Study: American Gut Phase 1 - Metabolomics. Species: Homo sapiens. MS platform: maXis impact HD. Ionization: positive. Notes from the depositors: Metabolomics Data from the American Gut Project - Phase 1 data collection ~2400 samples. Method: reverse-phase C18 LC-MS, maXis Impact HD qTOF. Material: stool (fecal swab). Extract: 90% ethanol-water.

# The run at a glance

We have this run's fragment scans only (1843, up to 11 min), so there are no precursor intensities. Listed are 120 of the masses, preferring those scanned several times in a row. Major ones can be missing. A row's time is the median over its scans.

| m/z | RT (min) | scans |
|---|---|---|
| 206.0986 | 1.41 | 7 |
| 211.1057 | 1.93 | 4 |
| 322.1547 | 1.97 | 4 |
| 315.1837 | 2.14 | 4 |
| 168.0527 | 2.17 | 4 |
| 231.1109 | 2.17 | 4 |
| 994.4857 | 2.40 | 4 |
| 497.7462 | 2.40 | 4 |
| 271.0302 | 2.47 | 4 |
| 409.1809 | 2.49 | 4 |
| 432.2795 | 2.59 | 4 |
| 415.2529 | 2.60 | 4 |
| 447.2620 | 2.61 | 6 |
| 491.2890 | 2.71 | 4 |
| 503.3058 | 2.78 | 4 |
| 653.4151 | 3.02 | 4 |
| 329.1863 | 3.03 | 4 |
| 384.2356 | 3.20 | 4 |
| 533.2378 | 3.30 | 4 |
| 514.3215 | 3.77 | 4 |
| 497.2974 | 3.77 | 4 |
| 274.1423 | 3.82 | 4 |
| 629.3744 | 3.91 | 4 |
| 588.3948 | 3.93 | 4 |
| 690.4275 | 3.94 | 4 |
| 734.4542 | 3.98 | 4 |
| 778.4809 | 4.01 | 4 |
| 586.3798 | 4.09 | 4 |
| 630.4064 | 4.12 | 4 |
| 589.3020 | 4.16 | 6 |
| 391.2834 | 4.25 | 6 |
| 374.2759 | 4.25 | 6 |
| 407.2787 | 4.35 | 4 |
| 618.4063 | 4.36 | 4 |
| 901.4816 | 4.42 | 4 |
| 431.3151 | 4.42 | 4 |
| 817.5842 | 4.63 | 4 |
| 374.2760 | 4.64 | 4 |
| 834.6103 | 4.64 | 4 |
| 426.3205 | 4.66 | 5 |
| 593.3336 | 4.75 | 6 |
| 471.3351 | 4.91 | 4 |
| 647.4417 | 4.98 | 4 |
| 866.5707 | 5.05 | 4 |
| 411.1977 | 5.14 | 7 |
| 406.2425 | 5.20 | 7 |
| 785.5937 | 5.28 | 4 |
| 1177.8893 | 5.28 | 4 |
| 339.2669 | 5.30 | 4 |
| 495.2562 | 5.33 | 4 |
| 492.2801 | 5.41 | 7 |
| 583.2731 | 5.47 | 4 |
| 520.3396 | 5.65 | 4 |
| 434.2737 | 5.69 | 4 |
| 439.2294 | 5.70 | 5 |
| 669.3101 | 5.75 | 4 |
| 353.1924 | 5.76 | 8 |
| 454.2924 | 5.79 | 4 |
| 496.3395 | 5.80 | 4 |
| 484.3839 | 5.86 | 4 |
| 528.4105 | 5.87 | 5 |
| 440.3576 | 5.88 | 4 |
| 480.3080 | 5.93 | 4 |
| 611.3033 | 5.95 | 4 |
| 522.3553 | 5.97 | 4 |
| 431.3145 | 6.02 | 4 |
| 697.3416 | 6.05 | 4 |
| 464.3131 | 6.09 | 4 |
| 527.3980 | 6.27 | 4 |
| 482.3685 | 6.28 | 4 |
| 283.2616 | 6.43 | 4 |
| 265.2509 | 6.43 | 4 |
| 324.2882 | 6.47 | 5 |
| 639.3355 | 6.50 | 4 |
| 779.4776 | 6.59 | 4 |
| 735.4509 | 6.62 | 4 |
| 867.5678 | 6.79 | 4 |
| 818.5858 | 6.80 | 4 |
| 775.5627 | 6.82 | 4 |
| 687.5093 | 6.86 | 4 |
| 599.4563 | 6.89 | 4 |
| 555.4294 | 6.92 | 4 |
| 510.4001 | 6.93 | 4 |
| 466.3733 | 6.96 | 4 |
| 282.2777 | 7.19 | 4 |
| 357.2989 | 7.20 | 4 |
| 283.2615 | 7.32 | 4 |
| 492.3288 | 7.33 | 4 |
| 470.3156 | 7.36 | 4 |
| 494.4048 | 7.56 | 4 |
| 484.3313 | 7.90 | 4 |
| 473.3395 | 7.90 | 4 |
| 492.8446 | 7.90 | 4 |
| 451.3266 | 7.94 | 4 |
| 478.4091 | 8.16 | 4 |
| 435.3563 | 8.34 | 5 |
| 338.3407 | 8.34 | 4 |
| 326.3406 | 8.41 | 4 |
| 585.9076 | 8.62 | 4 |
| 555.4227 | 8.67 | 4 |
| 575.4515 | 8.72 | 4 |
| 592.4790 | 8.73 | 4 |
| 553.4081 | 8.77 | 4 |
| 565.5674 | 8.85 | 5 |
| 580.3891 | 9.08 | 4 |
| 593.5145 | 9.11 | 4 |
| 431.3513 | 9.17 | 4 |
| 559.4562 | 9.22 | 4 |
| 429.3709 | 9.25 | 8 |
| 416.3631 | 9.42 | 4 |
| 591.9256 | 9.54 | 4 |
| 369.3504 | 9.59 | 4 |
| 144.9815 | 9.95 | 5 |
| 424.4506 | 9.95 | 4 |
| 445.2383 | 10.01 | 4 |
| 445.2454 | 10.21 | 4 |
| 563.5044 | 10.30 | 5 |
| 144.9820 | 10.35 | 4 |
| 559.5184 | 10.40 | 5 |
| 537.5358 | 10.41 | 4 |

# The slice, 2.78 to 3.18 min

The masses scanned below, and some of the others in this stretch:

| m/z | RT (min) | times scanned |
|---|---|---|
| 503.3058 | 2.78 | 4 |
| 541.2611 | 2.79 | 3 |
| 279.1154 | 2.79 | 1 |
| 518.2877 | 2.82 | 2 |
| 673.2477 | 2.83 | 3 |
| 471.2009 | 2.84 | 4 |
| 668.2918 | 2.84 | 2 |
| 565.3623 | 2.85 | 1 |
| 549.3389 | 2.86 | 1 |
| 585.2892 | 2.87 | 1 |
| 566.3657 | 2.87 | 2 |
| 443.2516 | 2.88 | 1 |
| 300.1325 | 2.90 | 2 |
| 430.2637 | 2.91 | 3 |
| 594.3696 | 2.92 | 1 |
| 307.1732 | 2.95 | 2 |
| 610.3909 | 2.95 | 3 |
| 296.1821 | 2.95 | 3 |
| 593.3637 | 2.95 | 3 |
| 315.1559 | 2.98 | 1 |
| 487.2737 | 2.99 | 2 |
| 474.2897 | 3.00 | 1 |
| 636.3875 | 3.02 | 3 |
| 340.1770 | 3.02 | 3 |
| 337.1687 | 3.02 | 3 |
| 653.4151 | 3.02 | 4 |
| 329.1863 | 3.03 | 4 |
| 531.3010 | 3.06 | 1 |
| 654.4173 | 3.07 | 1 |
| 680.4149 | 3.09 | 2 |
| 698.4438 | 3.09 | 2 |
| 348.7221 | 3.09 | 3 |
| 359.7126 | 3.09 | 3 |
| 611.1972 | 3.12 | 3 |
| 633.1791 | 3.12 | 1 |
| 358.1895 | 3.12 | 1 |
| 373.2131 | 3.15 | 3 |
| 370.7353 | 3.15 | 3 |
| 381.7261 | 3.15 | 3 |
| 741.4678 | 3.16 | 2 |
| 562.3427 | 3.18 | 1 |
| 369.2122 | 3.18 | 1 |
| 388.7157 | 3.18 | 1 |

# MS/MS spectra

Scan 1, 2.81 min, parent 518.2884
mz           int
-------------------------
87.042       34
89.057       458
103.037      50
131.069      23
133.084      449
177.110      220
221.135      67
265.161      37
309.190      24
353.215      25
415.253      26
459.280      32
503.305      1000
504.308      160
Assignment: Fragments with one fitting formula: 103.037 C4H7O3+, 89.057 C4H9O2+. Possible markers: 89.057 (polyethylene glycol unit).

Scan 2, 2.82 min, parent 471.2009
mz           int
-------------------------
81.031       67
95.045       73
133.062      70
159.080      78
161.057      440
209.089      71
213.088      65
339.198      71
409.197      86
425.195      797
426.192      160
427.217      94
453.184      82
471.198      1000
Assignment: Likely Limonin, CC1(C)OC2CC(=O)OCC23C1CC(=O)C1(C)C3CCC2(C)C(c3ccoc3)OC(=O)C3OC321 or a close isomer (C26H30O8, [M+H]+). (p = 0.88).
Ranked candidates for C26H30O8 [M+H]+: Limonin, CC1(C)OC2CC(=O)OCC23C1CC(=O)C1(C)C3CCC2(C)C(c3ccoc3)OC(=O)C3OC321: 0.39; CC1(C)OC2CC(=O)OCC23C1CC(=O)C1(C)C3CCC2(C)C(c3ccco3)OC(=O)C3OC321: 0.10; CC1(O)CC2CC(=O)OCC23C1CC(=O)C1(C)C3CCC2(C)C(c3ccoc3)OC(=O)C3OC321: 0.05; other: 0.46
Annotated peaks: 81.031 C5H5O+; 159.080 C11H11O+; 161.057 C10H9O2+; 213.088 C14H13O2+; 409.197 C25H29O5+; 425.195 C25H29O6+; 453.184 C26H29O7+; 471.198 C26H31O8+ (precursor)

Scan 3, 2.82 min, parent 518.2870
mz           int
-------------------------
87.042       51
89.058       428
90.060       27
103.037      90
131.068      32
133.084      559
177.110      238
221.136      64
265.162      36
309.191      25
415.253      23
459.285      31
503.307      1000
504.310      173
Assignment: Fragments with one fitting formula: 103.037 C4H7O3+, 89.058 C4H9O2+, 87.042 C4H7O2+. Possible markers: 89.058 (polyethylene glycol unit).

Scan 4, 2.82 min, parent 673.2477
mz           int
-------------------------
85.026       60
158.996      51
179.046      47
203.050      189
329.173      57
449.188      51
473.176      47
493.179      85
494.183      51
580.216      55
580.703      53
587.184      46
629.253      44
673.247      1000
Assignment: Ion formula probably C32H42NaO14+. (p = 0.55).
Ranked candidates for C32H42O14 [M+Na]+: CC1(C)OC2CC(=O)OCC23C1CC(=O)C1(C)C3CCC(C)(C(OC2OC(CO)C(O)C(O)C2O)c2ccoc2)C12OC2C(=O)O: 0.39; other: 0.61
Annotated peaks: 179.046 C11H8NaO+; 493.179 C26H30NaO8+; 629.253 C31H42NaO12+; 673.247 C32H42NaO14+ (precursor)

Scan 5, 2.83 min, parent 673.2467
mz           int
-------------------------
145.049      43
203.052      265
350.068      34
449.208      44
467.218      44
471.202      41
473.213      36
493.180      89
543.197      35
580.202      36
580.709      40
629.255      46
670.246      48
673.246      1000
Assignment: Ion formula probably C32H42NaO14+. (p = 0.66).
Ranked candidates for C32H42O14 [M+Na]+: CC1(C)OC2CC(=O)OCC23C1CC(=O)C1(C)C3CCC(C)(C(OC2OC(CO)C(O)C(O)C2O)c2ccoc2)C12OC2C(=O)O: 0.14; other: 0.86
Annotated peaks: 145.049 C6H9O4+; 493.180 C26H30NaO8+; 629.255 C31H42NaO12+; 673.246 C32H42NaO14+ (precursor)

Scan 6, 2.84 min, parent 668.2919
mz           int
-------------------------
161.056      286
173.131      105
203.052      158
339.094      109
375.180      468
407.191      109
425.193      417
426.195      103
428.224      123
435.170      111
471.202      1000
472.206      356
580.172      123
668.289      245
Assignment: Ion formula probably C32H46NO14+. (p = 0.55).
Annotated peaks: 173.131 C13H17+; 203.052 C8H11O6+; 407.191 C18H31O10+; 425.193 C25H29O6+; 428.224 C21H34NO8+; 435.170 C15H31O14+; 668.289 C32H46NO14+ (precursor)

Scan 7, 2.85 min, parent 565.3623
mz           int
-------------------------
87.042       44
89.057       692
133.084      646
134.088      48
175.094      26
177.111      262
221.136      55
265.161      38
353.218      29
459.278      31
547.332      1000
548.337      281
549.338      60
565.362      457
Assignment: Fragments with one fitting formula: 89.057 C4H9O2+. Possible markers: 89.057 (polyethylene glycol unit). Ranked ion formulas (unconfirmed): C27H53N2O10+, score 0.14.

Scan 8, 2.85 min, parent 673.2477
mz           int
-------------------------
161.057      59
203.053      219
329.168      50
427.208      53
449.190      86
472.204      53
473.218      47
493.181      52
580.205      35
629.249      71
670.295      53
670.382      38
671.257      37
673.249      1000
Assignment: Ion formula probably C32H42NaO14+. (p = 0.76).
Ranked candidates for C32H42O14 [M+Na]+: CC1(C)OC2CC(=O)OCC23C1CC(=O)C1(C)C3CCC(C)(C(OC2OC(CO)C(O)C(O)C2O)c2ccoc2)C12OC2C(=O)O: 0.39; CC(C)(O)C1CC(=O)C2(C)C(CCC3(C)C(OC4OC(CO)C(O)C(O)C4O)(c4ccoc4)OC(=O)C4OC423)C1(C)C=CC(=O)O: 0.10; Ichangin 4-glucoside, CC(C)(O)C1CC(=O)C2(C)C(CCC3(C)C(c4ccoc4)OC(=O)C4OC432)C12COC(=O)CC2OC1OC(CO)C(O)C(O)C1O: 0.04; other: 0.47
Annotated peaks: 161.057 C8H10NaO2+; 329.168 C18H26NaO4+; 493.181 C26H30NaO8+; 629.249 C31H42NaO12+; 673.249 C32H42NaO14+ (precursor)

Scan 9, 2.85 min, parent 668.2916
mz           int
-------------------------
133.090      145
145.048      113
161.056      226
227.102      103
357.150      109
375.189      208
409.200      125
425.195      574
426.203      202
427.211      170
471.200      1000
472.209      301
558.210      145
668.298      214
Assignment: Ion formula probably C32H46NO14+. (p = 0.53).
Annotated peaks: 145.048 C6H9O4+; 472.209 C29H30NO5+; 558.210 C25H36NO13+

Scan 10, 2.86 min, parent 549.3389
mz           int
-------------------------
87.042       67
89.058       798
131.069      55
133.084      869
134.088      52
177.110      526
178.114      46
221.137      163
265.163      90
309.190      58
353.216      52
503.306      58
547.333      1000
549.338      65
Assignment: Fragments with one fitting formula: 89.058 C4H9O2+, 87.042 C4H7O2+. Possible markers: 89.058 (polyethylene glycol unit).

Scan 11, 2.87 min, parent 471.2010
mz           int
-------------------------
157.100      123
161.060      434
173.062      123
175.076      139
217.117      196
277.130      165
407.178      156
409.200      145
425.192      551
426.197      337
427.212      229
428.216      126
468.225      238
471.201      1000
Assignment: [M+H]+ of C26H30O8; best candidate, uncertain: Limonin, CC1(C)OC2CC(=O)OCC23C1CC(=O)C1(C)C3CCC2(C)C(c3ccoc3)OC(=O)C3OC321. (p = 0.56).
Ranked candidates for C26H30O8 [M+H]+: Limonin, CC1(C)OC2CC(=O)OCC23C1CC(=O)C1(C)C3CCC2(C)C(c3ccoc3)OC(=O)C3OC321: 0.56; CC12COC3C1C(C)(C=CC(=O)O2)C1CCC2(C)C(c4ccoc4)OC(=O)C4OC42C1(C)C3O: 0.07; CC1(C)OC2CC(=O)OCC23C1C(=O)CC1(C)C3CCC2(C)C(c3ccoc3)OC(=O)C3OC321: 0.04; CC1(C)OC2CC(=O)OCC23C1CC(=O)C1(C)C3CCC2(C)C(c3ccco3)OC(=O)C3OC321: 0.03; other: 0.30
Annotated peaks: 157.100 C12H13+; 161.060 C10H9O2+; 175.076 C11H11O2+; 409.200 C25H29O5+; 425.192 C25H29O6+; 427.212 C25H31O6+; 471.201 C26H31O8+ (precursor)

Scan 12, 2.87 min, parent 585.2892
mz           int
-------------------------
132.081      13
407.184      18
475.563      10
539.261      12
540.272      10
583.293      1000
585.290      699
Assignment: Ion formula probably C24H50KO13+. This scan alone may not settle the call. Some main peaks are unassigned, so the spectrum may be mixed.

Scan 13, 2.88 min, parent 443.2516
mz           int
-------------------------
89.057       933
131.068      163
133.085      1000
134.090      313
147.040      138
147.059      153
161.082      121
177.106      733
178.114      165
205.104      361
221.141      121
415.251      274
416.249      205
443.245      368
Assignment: Ion formula probably C19H39O11+. This scan alone may not settle the call.

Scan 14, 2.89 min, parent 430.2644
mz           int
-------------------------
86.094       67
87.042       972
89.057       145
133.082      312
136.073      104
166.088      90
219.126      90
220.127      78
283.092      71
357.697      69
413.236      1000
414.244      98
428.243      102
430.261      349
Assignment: Composition C18H40NO10+; not identified further. This scan alone may not settle the call. Some main peaks are unassigned, so the spectrum may be mixed.

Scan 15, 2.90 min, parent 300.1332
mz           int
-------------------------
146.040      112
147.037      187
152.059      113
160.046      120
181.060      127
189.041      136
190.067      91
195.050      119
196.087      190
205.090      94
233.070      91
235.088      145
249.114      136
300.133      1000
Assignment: Ion formula probably C11H19ClN7O+. This scan alone may not settle the call.

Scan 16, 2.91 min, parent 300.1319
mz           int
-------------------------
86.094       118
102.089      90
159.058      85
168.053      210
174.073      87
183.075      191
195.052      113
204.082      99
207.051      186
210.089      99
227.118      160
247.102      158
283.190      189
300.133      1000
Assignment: Ion formula probably C11H19ClN7O+. This scan alone may not settle the call.

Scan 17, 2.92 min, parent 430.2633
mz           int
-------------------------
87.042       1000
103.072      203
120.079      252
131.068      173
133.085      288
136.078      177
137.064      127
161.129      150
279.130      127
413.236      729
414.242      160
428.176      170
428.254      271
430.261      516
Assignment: Composition C18H40NO10+; not identified further. This scan alone may not settle the call. (p = 0.97).
Annotated peaks: 87.042 C4H7O2+; 131.068 C6H11O3+; 413.236 C18H37O10+; 430.261 C18H40NO10+ (precursor)

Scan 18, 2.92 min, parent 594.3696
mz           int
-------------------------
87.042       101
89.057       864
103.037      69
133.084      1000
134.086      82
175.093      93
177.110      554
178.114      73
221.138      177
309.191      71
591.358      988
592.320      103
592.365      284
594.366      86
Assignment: Ion C25H56NO14+, likely [M+NH4]+ of C25H52O14; structure open. (p = 0.89). Class: Organooxygen compounds.
Ranked candidates for C25H52O14 [M+NH4]+: OCCOCCOCCOCCOCCOCCOCCOCCOCCOCCOCCOCCOCO (in silico): 0.08; OCCOCCOCCOCCOCCOCCOCCOCCOCCOCCOCCOCC(O)CO (in silico): 0.05; other: 0.87
Annotated peaks: 87.042 C4H7O2+; 89.057 C4H9O2+; 103.037 C4H7O3+; 177.110 C8H17O4+; 221.138 C10H21O5+; 594.366 C25H56NO14+ (precursor)

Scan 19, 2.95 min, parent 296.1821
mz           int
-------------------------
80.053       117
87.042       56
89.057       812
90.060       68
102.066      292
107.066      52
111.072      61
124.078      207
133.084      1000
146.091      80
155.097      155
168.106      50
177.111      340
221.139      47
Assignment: Fragments with one fitting formula: 89.057 C4H9O2+, 87.042 C4H7O2+. Possible markers: 89.057 (polyethylene glycol unit). Ranked ion formulas (unconfirmed): C16H26NO4+, score 0.15.

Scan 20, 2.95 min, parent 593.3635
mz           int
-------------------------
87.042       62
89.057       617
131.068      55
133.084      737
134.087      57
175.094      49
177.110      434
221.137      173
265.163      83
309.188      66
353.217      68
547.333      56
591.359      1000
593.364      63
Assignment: Fragments with one fitting formula: 89.057 C4H9O2+, 87.042 C4H7O2+. Possible markers: 89.057 (polyethylene glycol unit).

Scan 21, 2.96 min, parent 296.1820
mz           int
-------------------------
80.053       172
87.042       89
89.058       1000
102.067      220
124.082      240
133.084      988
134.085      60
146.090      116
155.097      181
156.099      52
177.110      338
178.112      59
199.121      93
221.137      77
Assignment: Fragments with one fitting formula: 146.090 C5H12N3O2+, 89.058 C4H9O2+. Possible markers: 89.058 (polyethylene glycol unit). Ranked ion formulas (unconfirmed): C16H26NO4+, score 0.09.

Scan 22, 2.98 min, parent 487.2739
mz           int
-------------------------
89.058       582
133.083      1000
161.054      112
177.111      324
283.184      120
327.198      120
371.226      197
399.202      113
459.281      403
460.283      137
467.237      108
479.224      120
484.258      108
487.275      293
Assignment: Composition C21H43O12+; not identified further. This scan alone may not settle the call.

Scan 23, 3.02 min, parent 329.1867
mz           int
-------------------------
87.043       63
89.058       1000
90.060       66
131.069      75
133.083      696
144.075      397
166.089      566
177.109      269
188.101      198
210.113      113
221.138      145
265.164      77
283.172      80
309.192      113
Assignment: Fragments with one fitting formula: 89.058 C4H9O2+, 87.043 C4H7O2+. Possible markers: 89.058 (polyethylene glycol unit).

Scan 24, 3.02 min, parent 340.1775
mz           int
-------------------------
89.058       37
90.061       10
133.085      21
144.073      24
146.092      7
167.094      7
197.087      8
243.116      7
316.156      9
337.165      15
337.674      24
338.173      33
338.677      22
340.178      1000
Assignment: Fragments with one fitting formula: 89.058 C4H9O2+. Possible markers: 89.058 (polyethylene glycol unit).

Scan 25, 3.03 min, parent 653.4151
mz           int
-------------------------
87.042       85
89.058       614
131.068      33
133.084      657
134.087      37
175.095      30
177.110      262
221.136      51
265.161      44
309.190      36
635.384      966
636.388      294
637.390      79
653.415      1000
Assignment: Fragments with one fitting formula: 89.058 C4H9O2+, 87.042 C4H7O2+. Possible markers: 89.058 (polyethylene glycol unit).

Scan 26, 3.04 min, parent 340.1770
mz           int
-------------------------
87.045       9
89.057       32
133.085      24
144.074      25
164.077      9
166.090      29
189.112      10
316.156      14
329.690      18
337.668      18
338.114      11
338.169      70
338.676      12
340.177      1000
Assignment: Fragments with one fitting formula: 144.074 C5H10N3O2+, 89.057 C4H9O2+, 87.045 C4H7O2+. Possible markers: 89.057 (polyethylene glycol unit).

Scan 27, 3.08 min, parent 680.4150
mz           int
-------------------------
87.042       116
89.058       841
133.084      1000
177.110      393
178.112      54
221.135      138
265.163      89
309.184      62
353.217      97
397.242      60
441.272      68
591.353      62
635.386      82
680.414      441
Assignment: [M+H]+ of C30H62O16; best candidate, uncertain: HO-PEG15-OH, OCCOCCOCCOCCOCCOCCOCCOCCOCCOCCOCCOCCOCCOCCOCCO. The selected precursor is its M+1 isotope peak. (p = 0.60)

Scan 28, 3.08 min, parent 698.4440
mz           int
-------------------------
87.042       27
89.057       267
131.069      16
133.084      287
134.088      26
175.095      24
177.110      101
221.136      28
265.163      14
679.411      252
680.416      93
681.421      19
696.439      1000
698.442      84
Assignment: [M+NH4]+ of C30H62O16; best candidate, uncertain: HO-PEG15-OH, OCCOCCOCCOCCOCCOCCOCCOCCOCCOCCOCCOCCOCCOCCOCCO. The selected precursor is its M+2 isotope peak. (p = 0.70)

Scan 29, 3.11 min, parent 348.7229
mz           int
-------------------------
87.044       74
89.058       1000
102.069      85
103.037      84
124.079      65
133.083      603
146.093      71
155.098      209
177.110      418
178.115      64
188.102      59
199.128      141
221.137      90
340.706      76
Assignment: Fragments with one fitting formula: 103.037 C4H7O3+, 89.058 C4H9O2+, 87.044 C4H7O2+. Possible markers: 89.058 (polyethylene glycol unit).

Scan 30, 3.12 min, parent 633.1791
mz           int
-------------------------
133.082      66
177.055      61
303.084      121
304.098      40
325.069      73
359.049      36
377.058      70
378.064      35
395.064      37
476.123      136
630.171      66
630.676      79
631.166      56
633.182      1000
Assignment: Ion formula probably C28H34NaO15+. (p = 0.72).
Ranked candidates for C28H34O15 [M+Na]+: Hesperidin, COc1ccc(C2CC(=O)c3c(O)cc(OC4OC(COC5OC(C)C(O)C(O)C5O)C(O)C(O)C4O)cc3O2)cc1O: 0.10; COc1ccc(C=CC(=O)c2c(O)cc(OC3OC(CO)C(O)C(O)C3OC3OC(C)C(O)C(O)C3O)cc2O)cc1O: 0.03; other: 0.87
Annotated peaks: 177.055 C10H9O3+; 633.182 C28H34NaO15+ (precursor)

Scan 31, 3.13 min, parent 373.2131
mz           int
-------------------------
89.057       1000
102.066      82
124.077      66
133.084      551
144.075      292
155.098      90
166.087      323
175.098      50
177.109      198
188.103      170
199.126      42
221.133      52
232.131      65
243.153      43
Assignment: Probably not a sample metabolite as such: magnesium adduct ion, MgC11H33N4O8+. (p = 0.58)

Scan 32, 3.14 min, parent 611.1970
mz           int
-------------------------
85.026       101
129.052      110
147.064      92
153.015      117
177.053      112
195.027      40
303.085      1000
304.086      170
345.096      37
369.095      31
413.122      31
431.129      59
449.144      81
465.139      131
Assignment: Putatively Hesperidin (C28H34O15, [M+H]+): COc1ccc(C2CC(=O)c3c(O)cc(OC4OC(COC5OC(C)C(O)C(O)C5O)C(O)C(O)C4O)cc3O2)cc1O Could also be 7-[(2-O-alpha-L-Rhamnopyranosyl-beta-D-glucopyranosyl)oxy]-4',5-dihydroxy-3'-methoxyflavanone (COc1cc(C2CC(=O)c3c(O)cc(OC4OC(CO)C(O)C(O)C4OC4OC(C)C(O)C(O)C4O)cc3O2)ccc1O).
Annotated peaks: 147.064 C6H11O4+; 177.053 C10H9O3+; 195.027 C9H7O5+; 303.085 C16H15O6+; 345.096 C18H17O7+; 369.095 C20H17O7+; 413.122 C22H21O8+; 431.129 C22H23O9+; 449.144 C22H25O10+; 465.139 C22H25O11+

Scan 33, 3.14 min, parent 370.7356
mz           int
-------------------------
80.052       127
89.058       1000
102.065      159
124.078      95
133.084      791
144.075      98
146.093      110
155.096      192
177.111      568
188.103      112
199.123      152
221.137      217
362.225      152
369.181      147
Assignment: Fragments with one fitting formula: 89.058 C4H9O2+. Possible markers: 89.058 (polyethylene glycol unit).

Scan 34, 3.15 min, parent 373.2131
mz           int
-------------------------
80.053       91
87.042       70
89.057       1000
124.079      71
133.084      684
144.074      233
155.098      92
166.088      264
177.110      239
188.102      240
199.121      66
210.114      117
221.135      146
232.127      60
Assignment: Probably not a sample metabolite as such: magnesium adduct ion, MgC11H33N4O8+. (p = 0.58)

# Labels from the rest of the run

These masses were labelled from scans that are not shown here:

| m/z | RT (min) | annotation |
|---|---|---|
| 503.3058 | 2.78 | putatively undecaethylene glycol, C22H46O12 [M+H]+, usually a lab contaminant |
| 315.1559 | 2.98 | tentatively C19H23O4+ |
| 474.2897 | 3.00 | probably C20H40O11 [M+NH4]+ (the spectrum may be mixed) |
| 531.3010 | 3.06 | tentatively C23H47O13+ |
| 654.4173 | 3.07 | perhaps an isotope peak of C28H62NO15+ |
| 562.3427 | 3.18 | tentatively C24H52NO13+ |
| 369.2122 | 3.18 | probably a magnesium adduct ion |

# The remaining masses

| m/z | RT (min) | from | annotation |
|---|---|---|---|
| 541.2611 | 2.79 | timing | probably [M+K]+ of the molecule that gives 503.3058 (putatively undecaethylene glycol), usually a lab contaminant |
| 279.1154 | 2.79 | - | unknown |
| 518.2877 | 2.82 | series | likely a PEG-type polymer or detergent, in a series with steps of C2H4O |
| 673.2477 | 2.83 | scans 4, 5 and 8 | tentatively C32H42NaO14+ |
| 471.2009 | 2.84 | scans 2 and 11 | likely Limonin or an isomer, C26H30O8 [M+H]+ |
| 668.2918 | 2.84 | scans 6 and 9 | tentatively C32H46NO14+ |
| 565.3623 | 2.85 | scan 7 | unknown |
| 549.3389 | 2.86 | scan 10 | unknown |
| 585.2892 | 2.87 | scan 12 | tentatively C24H50KO13+ (the spectrum may be mixed), in a PEG-type series, so probably a contaminant |
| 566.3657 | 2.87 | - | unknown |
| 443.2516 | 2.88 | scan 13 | tentatively C19H39O11+ |
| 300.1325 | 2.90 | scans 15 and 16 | tentatively C11H19ClN7O+ |
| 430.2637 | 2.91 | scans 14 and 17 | probably C18H40NO10+ (the spectrum may be mixed) |
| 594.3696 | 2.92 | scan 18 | probably C25H52O14 [M+NH4]+ |
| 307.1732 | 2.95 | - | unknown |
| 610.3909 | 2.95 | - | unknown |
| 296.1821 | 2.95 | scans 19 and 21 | unknown |
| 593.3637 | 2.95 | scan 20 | unknown |
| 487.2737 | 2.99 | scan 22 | probably C21H43O12+ |
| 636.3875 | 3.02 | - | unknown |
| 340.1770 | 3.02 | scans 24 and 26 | unknown |
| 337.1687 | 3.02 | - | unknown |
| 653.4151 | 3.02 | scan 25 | unknown |
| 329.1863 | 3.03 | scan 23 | unknown |
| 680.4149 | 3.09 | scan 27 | perhaps an isotope peak of C30H63O16+ |
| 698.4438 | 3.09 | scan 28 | perhaps an isotope peak of C30H66NO16+ |
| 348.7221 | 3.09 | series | likely a PEG-type polymer or detergent, in a series with steps of C2H4O |
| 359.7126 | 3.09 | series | likely a PEG-type polymer or detergent, in a series with steps of C2H4O |
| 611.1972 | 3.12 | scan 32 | putatively Hesperidin or an isomer, C28H34O15 [M+H]+ |
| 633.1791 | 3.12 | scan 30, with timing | probably [M+Na]+ of the molecule that gives 611.1972 (putatively Hesperidin or an isomer) |
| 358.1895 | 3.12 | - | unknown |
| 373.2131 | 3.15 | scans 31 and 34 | probably a magnesium adduct ion |
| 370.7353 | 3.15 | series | likely a PEG-type polymer or detergent, in a series with steps of C2H4O |
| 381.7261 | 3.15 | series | likely a PEG-type polymer or detergent, in a series with steps of C2H4O |
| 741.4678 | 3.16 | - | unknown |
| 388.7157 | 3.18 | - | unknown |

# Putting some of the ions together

- At 2.78 min, 2 masses probably come from one molecule, putatively undecaethylene glycol (C22H46O12), usually a lab contaminant: 503.3058 [M+H]+ and 541.2611 [M+K]+.
- At 3.12 min, 2 masses probably come from one molecule, putatively Hesperidin or an isomer (C28H34O15): 611.1972 [M+H]+ and 633.1791 [M+Na]+.